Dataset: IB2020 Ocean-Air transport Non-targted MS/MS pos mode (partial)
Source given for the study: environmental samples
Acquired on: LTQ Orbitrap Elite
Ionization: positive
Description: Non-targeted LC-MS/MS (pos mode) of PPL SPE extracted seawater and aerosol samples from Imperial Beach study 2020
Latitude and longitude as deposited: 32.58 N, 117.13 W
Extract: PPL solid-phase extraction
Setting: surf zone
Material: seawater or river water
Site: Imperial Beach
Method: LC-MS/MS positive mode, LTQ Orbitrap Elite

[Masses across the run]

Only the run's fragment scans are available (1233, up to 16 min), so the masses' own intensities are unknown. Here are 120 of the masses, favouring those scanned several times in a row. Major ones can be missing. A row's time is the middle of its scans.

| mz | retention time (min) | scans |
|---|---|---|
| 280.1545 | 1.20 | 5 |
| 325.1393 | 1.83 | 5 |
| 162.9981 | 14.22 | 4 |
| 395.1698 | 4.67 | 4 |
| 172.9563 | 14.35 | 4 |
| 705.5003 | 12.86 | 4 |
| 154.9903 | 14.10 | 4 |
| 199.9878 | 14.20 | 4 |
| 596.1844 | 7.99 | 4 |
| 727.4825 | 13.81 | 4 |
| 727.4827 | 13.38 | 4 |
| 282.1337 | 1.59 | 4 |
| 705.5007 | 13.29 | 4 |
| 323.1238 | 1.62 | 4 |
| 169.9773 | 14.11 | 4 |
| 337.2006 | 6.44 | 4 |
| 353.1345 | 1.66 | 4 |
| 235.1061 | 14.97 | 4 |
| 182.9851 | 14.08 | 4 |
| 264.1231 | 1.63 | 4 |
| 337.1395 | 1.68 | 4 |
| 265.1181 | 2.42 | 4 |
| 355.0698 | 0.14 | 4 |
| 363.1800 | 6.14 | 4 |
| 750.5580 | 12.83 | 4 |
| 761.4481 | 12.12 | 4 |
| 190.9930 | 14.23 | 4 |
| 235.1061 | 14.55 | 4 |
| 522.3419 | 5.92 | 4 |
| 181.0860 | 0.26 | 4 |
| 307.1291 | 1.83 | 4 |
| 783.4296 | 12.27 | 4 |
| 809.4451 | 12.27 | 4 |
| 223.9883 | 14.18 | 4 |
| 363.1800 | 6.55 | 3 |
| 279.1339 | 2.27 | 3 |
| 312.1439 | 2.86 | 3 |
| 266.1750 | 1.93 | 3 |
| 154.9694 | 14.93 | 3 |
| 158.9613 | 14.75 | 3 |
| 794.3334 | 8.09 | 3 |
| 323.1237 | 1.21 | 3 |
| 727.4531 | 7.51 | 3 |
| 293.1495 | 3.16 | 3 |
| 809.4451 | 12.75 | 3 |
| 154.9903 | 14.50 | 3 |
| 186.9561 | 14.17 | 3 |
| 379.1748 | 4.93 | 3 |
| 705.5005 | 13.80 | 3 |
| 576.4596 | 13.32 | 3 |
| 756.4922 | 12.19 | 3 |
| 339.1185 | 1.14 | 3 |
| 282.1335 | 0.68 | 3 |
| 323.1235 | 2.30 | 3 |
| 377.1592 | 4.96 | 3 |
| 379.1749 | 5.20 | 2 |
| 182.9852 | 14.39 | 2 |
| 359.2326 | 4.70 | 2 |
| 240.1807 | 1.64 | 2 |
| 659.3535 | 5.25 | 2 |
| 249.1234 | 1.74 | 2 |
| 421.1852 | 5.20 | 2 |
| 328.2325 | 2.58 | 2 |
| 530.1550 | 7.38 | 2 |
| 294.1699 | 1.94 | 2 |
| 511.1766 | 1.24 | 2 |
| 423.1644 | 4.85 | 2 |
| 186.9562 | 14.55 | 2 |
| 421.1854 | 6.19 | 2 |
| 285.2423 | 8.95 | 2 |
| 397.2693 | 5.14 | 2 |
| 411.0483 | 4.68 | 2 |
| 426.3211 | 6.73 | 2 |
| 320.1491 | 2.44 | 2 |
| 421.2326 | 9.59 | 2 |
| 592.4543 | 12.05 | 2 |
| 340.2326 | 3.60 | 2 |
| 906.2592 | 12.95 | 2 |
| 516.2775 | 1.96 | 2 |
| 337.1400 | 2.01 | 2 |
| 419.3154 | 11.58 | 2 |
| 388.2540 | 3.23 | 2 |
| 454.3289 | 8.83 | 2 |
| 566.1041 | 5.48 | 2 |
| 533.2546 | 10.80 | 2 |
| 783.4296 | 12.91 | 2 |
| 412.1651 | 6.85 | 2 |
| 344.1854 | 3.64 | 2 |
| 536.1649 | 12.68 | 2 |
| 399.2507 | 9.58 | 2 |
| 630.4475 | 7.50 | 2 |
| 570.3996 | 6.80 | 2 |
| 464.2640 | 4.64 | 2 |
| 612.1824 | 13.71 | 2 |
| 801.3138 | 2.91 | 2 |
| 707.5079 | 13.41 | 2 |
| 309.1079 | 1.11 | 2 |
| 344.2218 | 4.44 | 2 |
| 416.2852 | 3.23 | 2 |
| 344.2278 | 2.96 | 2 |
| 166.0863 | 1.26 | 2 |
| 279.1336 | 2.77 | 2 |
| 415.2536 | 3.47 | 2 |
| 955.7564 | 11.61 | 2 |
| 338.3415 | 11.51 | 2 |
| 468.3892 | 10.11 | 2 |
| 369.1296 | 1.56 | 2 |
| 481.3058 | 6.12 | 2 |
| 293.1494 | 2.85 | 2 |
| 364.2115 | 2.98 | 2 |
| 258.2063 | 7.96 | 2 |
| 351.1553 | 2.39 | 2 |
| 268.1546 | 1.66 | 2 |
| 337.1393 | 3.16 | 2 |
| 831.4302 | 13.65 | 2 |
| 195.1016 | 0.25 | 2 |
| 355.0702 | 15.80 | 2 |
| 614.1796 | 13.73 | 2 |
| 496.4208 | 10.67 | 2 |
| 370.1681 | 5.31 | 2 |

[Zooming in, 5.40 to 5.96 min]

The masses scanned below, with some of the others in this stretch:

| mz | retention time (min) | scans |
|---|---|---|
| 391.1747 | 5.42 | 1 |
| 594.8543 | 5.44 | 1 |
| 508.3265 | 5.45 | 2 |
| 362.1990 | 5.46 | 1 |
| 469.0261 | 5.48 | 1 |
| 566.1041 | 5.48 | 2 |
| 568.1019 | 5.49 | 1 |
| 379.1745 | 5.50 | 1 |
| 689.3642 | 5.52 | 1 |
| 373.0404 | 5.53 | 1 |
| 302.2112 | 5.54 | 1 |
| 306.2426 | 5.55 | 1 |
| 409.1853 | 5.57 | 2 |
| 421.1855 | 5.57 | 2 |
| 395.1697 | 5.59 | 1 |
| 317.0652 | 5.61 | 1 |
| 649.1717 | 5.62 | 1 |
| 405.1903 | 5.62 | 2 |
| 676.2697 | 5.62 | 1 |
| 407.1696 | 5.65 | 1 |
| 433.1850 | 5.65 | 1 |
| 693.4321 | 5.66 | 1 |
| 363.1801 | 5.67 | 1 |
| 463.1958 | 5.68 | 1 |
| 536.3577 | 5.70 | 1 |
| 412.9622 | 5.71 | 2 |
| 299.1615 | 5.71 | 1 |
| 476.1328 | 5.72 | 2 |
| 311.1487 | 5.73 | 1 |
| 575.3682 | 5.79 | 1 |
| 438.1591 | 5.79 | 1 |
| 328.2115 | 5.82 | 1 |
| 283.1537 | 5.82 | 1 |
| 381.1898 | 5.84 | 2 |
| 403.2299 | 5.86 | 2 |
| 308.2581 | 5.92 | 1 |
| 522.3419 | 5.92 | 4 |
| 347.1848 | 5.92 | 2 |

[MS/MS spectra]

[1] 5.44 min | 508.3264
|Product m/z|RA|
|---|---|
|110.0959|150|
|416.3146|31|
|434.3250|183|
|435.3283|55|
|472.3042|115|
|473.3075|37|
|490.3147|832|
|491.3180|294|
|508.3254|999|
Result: Likely formula C28H45NO7 ([M+H]+, ion C28H46NO7+). (p = 0.82).
Peak assignments:
508.3254: C28H46NO7+ (precursor)
490.3147: C28H44NO6+ (H2O lost)
472.3042: C28H42NO5+ (2 H2O lost)
434.3250: C26H44NO4+ (C2H2O3 lost)
110.0959: C7H12N+

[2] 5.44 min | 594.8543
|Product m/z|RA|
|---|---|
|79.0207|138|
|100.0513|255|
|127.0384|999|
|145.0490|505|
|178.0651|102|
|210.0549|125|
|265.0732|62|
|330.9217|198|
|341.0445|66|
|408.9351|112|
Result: Small ions: 145.0490 C6H9O4+, 127.0384 C6H7O3+. Formula: undetermined. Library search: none.

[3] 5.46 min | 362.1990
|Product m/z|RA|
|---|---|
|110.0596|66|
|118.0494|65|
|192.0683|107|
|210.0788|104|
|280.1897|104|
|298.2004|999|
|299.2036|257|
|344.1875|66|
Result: Ion formula probably C17H32NO5S+. This scan alone may not settle the call. (p = 0.79).
Peak assignments:
344.1875: C17H30NO4S+ (H2O lost)
298.2004: C16H28NO4+ (CH4OS lost)
280.1897: C16H26NO3+
210.0788: C7H16NO4S+ (C10H16O lost)
192.0683: C7H14NO3S+ (C10H18O2 lost)
118.0494: C4H8NO3+
110.0596: C6H8NO+

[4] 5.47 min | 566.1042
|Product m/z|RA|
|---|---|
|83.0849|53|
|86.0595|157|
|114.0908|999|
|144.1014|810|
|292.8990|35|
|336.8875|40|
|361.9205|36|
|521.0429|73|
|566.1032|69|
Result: Small ions: 144.1014 C7H14NO2+, 114.0908 C6H12NO+, 86.0595 C4H8NO+, 83.0849 C6H11+. Formula: undetermined. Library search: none.

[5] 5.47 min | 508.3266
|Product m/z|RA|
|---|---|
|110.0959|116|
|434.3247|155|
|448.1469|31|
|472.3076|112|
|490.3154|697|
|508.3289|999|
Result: Mass differences fit H2O to 490.3154, C2H2O3 to 434.3247. Candidate ion formulas, none certain: C28H46NO7+ 0.92. Assuming C28H46NO7+: fragment formulas: 490.3154 C28H44NO6+, 434.3247 C26H44NO4+, 110.0959 C7H12N+. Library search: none.

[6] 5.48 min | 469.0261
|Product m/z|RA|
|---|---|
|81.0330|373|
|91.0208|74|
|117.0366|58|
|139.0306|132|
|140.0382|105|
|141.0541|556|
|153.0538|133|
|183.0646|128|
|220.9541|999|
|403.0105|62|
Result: Small ions: 153.0538 C8H9O3+, 141.0541 C7H9O3+, 81.0330 C5H5O+. Formula: undetermined. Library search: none.

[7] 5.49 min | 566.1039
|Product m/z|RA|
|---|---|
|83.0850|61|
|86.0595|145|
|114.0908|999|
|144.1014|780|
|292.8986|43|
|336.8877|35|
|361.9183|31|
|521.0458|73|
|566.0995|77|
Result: Small ions: 144.1014 C7H14NO2+, 114.0908 C6H12NO+, 86.0595 C4H8NO+, 83.0850 C6H11+. Formula: undetermined. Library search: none.

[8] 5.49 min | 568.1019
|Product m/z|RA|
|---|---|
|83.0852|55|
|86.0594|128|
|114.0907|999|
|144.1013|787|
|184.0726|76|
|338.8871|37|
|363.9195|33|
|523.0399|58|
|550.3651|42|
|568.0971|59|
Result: Small ions: 144.1013 C7H14NO2+, 114.0907 C6H12NO+, 86.0594 C4H8NO+, 83.0852 C6H11+. Formula: undetermined. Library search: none.

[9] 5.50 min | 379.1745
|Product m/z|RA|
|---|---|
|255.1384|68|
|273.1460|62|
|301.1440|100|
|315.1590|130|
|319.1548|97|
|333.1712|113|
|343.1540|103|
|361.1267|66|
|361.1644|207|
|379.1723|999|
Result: Likely formula C20H26O7 ([M+H]+, ion C20H27O7+).

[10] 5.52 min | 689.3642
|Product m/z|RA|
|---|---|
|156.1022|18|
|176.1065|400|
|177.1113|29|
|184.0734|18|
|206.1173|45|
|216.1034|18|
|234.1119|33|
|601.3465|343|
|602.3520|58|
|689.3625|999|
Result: Candidate ion formulas, none certain: C36H53N2O11+ 0.31. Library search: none.

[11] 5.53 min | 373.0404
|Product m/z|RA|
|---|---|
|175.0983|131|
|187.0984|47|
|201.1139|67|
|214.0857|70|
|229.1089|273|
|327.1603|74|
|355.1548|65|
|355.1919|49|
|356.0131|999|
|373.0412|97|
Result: Mass differences fit NH3 to 356.0131. Candidate ion formulas, none certain: C11H15N2NaO9P+ 0.48; C18H14ClN2O3S+ 0.18. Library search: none.

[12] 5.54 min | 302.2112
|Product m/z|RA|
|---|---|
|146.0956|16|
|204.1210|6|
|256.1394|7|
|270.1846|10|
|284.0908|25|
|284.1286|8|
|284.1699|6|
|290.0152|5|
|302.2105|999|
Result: Mass differences fit CH4O to 270.1846. Small ions: 146.0956 C10H12N+. Formula: undetermined. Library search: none.

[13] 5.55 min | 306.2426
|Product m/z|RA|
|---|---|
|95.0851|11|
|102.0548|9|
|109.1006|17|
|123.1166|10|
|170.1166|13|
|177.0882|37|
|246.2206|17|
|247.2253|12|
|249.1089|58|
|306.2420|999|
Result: Ion formula probably C19H32NO2+.

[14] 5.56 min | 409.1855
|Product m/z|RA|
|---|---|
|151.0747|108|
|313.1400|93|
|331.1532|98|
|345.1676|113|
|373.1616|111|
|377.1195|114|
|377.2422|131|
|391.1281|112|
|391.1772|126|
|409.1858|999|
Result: Likely formula C21H28O8 ([M+H]+, ion C21H29O8+).

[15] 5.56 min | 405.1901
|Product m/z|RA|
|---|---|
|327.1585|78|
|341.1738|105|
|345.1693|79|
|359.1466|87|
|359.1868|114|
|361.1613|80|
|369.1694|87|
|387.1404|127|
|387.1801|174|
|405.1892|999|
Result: Likely formula C22H28O7 ([M+H]+, ion C22H29O7+). (p = 0.83). Class: Prenol lipids.
Peak assignments:
405.1892: C22H29O7+ (precursor)
369.1694: C22H25O5+ (2 H2O lost)
359.1466: C20H23O6+ (C2H6O lost)
345.1693: C20H25O5+ (C2H4O2 lost)
341.1738: C21H25O4+ (CH2O2 + H2O lost)
327.1585: C20H23O4+ (C2H6O3 lost)

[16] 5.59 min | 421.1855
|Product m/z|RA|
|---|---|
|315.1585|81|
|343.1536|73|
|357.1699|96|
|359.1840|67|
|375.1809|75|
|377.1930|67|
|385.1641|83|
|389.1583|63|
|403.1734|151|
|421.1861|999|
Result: Mass differences fit H2O to 403.1734, CH4O to 389.1583, 2 H2O to 385.1641. Formula: undetermined. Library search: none.

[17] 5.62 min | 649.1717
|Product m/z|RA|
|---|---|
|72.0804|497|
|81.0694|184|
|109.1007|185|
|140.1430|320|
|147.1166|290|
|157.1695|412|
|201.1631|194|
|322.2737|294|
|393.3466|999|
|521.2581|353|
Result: Small ions: 157.1695 C9H21N2+, 147.1166 C11H15+, 140.1430 C9H18N+, 109.1007 C8H13+, 81.0694 C6H9+, 72.0804 C4H10N+. Formula: undetermined. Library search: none.

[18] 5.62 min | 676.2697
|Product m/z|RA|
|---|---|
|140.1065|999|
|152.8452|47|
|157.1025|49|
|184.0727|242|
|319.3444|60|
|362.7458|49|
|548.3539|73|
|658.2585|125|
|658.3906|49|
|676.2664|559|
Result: Small ions: 140.1065 C8H14NO+. Candidate ion formulas, none certain: C32H42N3O13+ 0.14. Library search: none.

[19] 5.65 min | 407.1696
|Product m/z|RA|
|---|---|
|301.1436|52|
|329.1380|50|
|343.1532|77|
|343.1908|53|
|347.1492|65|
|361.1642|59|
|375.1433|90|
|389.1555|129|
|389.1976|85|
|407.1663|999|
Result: Ion formula C21H27O8+; adduct and structure open.

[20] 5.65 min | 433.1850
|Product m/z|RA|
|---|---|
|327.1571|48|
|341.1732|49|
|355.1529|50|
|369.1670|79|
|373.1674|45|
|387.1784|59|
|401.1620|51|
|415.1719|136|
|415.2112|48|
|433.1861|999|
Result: Ion formula probably C23H29O8+.

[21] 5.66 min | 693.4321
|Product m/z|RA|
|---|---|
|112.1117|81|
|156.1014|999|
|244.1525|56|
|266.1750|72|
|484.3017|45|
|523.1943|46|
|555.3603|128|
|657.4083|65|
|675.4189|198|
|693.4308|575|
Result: Mass differences fit H2O to 675.4189. Small ions: 156.1014 C8H14NO2+, 112.1117 C7H14N+. Formula: undetermined. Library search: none.

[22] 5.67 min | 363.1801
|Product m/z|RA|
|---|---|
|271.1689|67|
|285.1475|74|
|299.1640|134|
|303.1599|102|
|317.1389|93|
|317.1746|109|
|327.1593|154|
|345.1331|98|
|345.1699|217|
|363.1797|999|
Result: Likely formula C20H26O6 ([M+H]+, ion C20H27O6+).

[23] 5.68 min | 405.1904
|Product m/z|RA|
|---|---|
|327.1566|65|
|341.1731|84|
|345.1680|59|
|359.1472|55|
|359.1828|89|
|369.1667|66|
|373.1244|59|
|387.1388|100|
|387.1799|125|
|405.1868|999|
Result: Likely formula C22H28O7 ([M+H]+, ion C22H29O7+). (p = 0.94). Class: Prenol lipids.
Peak assignments:
405.1868: C22H29O7+ (precursor)
359.1472: C20H23O6+ (C2H6O lost)
345.1680: C20H25O5+ (C2H4O2 lost)
341.1731: C21H25O4+ (CH2O2 + H2O lost)

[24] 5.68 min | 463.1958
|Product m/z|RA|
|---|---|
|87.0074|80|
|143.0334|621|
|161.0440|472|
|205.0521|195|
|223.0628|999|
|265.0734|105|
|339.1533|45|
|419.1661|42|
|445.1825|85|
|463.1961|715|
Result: Ion formula C24H31O9+; adduct and structure open. This scan alone may not settle the call.

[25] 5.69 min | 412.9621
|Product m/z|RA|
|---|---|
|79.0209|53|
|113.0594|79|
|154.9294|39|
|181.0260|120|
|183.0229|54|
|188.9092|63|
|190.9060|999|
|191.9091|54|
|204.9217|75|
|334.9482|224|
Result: Likely inorganic or metal-containing ion. (p = 0.80)

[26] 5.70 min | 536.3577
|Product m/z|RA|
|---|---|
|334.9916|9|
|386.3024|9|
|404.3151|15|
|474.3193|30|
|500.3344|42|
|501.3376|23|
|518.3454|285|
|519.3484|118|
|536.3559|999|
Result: Ion formula probably C30H50NO7+. (p = 0.83).
Peak assignments:
536.3559: C30H50NO7+ (precursor)
518.3454: C30H48NO6+ (H2O lost)
500.3344: C30H46NO5+ (2 H2O lost)
474.3193: C28H44NO5+ (C2H6O2 lost)
404.3151: C25H42NO3+ (C5H8O4 lost)

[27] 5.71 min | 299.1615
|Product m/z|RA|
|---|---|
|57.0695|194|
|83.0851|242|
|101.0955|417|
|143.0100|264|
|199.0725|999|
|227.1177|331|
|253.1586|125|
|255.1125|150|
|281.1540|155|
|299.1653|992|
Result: Candidate ion formulas, none certain: C12H28O6P+ 0.73. Top candidate: [M+H]+ of C12H27O6P. Assuming C12H28O6P+: peaks explained: 199.0725 C6H16O5P+, 143.0100 C2H8O5P+, 101.0955 C6H13O+, 83.0851 C6H11+, 57.0695 C4H9+. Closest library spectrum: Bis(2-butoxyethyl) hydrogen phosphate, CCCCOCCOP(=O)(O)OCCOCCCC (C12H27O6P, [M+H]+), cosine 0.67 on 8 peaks; too weak to name it.

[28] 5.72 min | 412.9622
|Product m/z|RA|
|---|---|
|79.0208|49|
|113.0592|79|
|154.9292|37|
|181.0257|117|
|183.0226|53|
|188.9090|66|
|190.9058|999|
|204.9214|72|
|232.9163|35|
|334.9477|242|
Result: Likely inorganic or metal-containing ion. (p = 0.80)

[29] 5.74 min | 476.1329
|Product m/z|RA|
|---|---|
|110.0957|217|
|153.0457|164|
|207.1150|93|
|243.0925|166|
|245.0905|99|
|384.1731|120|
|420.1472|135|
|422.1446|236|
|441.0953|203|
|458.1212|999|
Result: Mass differences fit H2O to 458.1212, H2O + NH3 to 441.0953. Small ions: 110.0957 C7H12N+. Formula: undetermined. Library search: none.

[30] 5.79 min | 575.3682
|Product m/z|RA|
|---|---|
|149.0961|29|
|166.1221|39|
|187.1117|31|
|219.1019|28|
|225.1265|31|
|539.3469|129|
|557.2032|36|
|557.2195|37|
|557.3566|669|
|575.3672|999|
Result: Ion formula probably C32H51N2O7+. This scan alone may not settle the call. (p = 0.80).
Peak assignments:
575.3672: C32H51N2O7+ (precursor)
557.3566: C32H49N2O6+ (H2O lost)
539.3469: C32H47N2O5+ (2 H2O lost)
225.1265: C16H17O+
187.1117: C13H15O+
166.1221: C10H16NO+
149.0961: C10H13O+

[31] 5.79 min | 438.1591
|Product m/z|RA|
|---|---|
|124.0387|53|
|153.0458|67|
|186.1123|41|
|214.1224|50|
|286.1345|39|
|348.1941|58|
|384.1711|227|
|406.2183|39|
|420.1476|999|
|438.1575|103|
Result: Likely formula C23H29Cl2NO3 ([M+H]+, ion C23H30Cl2NO3+). (p = 0.80).
Peak assignments:
438.1575: C23H30Cl2NO3+ (precursor)
420.1476: C23H28Cl2NO2+ (H2O lost)
384.1711: C23H27ClNO2+
214.1224: C14H16NO+
186.1123: C9H16NO3+
153.0458: C9H10Cl+
124.0387: C6H6NO2+

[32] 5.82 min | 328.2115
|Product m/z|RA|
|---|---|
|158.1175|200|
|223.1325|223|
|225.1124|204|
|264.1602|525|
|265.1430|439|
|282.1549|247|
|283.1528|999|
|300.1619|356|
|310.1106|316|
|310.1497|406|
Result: Ion formula probably C17H30NO5+. Another ion of the same compound would help confirm this.

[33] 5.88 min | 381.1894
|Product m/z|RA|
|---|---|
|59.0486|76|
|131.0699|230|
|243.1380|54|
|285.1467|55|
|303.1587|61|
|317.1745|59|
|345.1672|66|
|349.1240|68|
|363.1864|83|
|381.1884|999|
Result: Likely formula C20H28O7 ([M+H]+, ion C20H29O7+). This scan alone may not settle the call. (p = 0.72).
Peak assignments:
381.1884: C20H29O7+ (precursor)
317.1745: C19H25O4+ (CH2O2 + H2O lost)
303.1587: C18H23O4+ (C2H6O3 lost)
285.1467: C18H21O3+
243.1380: C16H19O2+ (C4H10O5 lost)
131.0699: C6H11O3+
59.0486: C3H7O+

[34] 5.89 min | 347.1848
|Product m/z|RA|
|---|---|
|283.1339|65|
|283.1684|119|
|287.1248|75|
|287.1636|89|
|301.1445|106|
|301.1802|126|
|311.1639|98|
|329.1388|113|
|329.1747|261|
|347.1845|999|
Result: Likely formula C20H26O5 ([M+H]+, ion C20H27O5+).

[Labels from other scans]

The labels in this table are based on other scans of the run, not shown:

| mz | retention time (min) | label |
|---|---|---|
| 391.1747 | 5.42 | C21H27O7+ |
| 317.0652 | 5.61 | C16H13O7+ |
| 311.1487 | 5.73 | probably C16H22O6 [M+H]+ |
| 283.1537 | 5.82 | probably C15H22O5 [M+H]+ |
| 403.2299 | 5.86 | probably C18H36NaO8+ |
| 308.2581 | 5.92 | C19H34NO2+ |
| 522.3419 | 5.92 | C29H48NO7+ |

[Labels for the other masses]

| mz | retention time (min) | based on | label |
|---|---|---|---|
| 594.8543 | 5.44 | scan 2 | not assigned |
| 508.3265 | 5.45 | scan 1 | probably C28H45NO7 [M+H]+ |
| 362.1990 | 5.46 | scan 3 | tentatively C17H32NO5S+ |
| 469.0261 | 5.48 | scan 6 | not assigned |
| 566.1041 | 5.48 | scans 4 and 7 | not assigned |
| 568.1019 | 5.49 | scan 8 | not assigned |
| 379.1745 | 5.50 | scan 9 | probably C20H26O7 [M+H]+ |
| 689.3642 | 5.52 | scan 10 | not assigned |
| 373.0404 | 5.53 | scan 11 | not assigned |
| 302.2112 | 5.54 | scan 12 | not assigned |
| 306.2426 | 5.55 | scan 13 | tentatively C19H32NO2+ |
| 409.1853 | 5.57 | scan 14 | probably C21H28O8 [M+H]+ |
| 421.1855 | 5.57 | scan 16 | not assigned |
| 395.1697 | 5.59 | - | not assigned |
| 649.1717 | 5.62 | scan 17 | not assigned |
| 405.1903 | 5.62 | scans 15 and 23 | probably C22H28O7 [M+H]+ |
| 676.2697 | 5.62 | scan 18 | not assigned |
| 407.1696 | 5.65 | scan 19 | probably C21H27O8+ |
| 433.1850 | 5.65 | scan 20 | tentatively C23H29O8+ |
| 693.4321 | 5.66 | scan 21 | not assigned |
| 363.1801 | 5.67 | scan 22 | probably C20H26O6 [M+H]+ |
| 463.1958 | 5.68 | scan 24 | probably C24H31O9+ |
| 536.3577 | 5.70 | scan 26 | tentatively C30H50NO7+ |
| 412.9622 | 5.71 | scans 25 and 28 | probably an inorganic or metal-containing ion |
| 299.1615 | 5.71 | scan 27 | not assigned |
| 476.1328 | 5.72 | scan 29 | not assigned |
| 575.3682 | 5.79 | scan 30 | tentatively C32H51N2O7+ |
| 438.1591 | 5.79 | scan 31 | probably C23H29Cl2NO3 [M+H]+ |
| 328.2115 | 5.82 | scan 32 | tentatively C17H30NO5+ |
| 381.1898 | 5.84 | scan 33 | probably C20H28O7 [M+H]+ |
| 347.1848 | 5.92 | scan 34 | probably C20H26O5 [M+H]+ |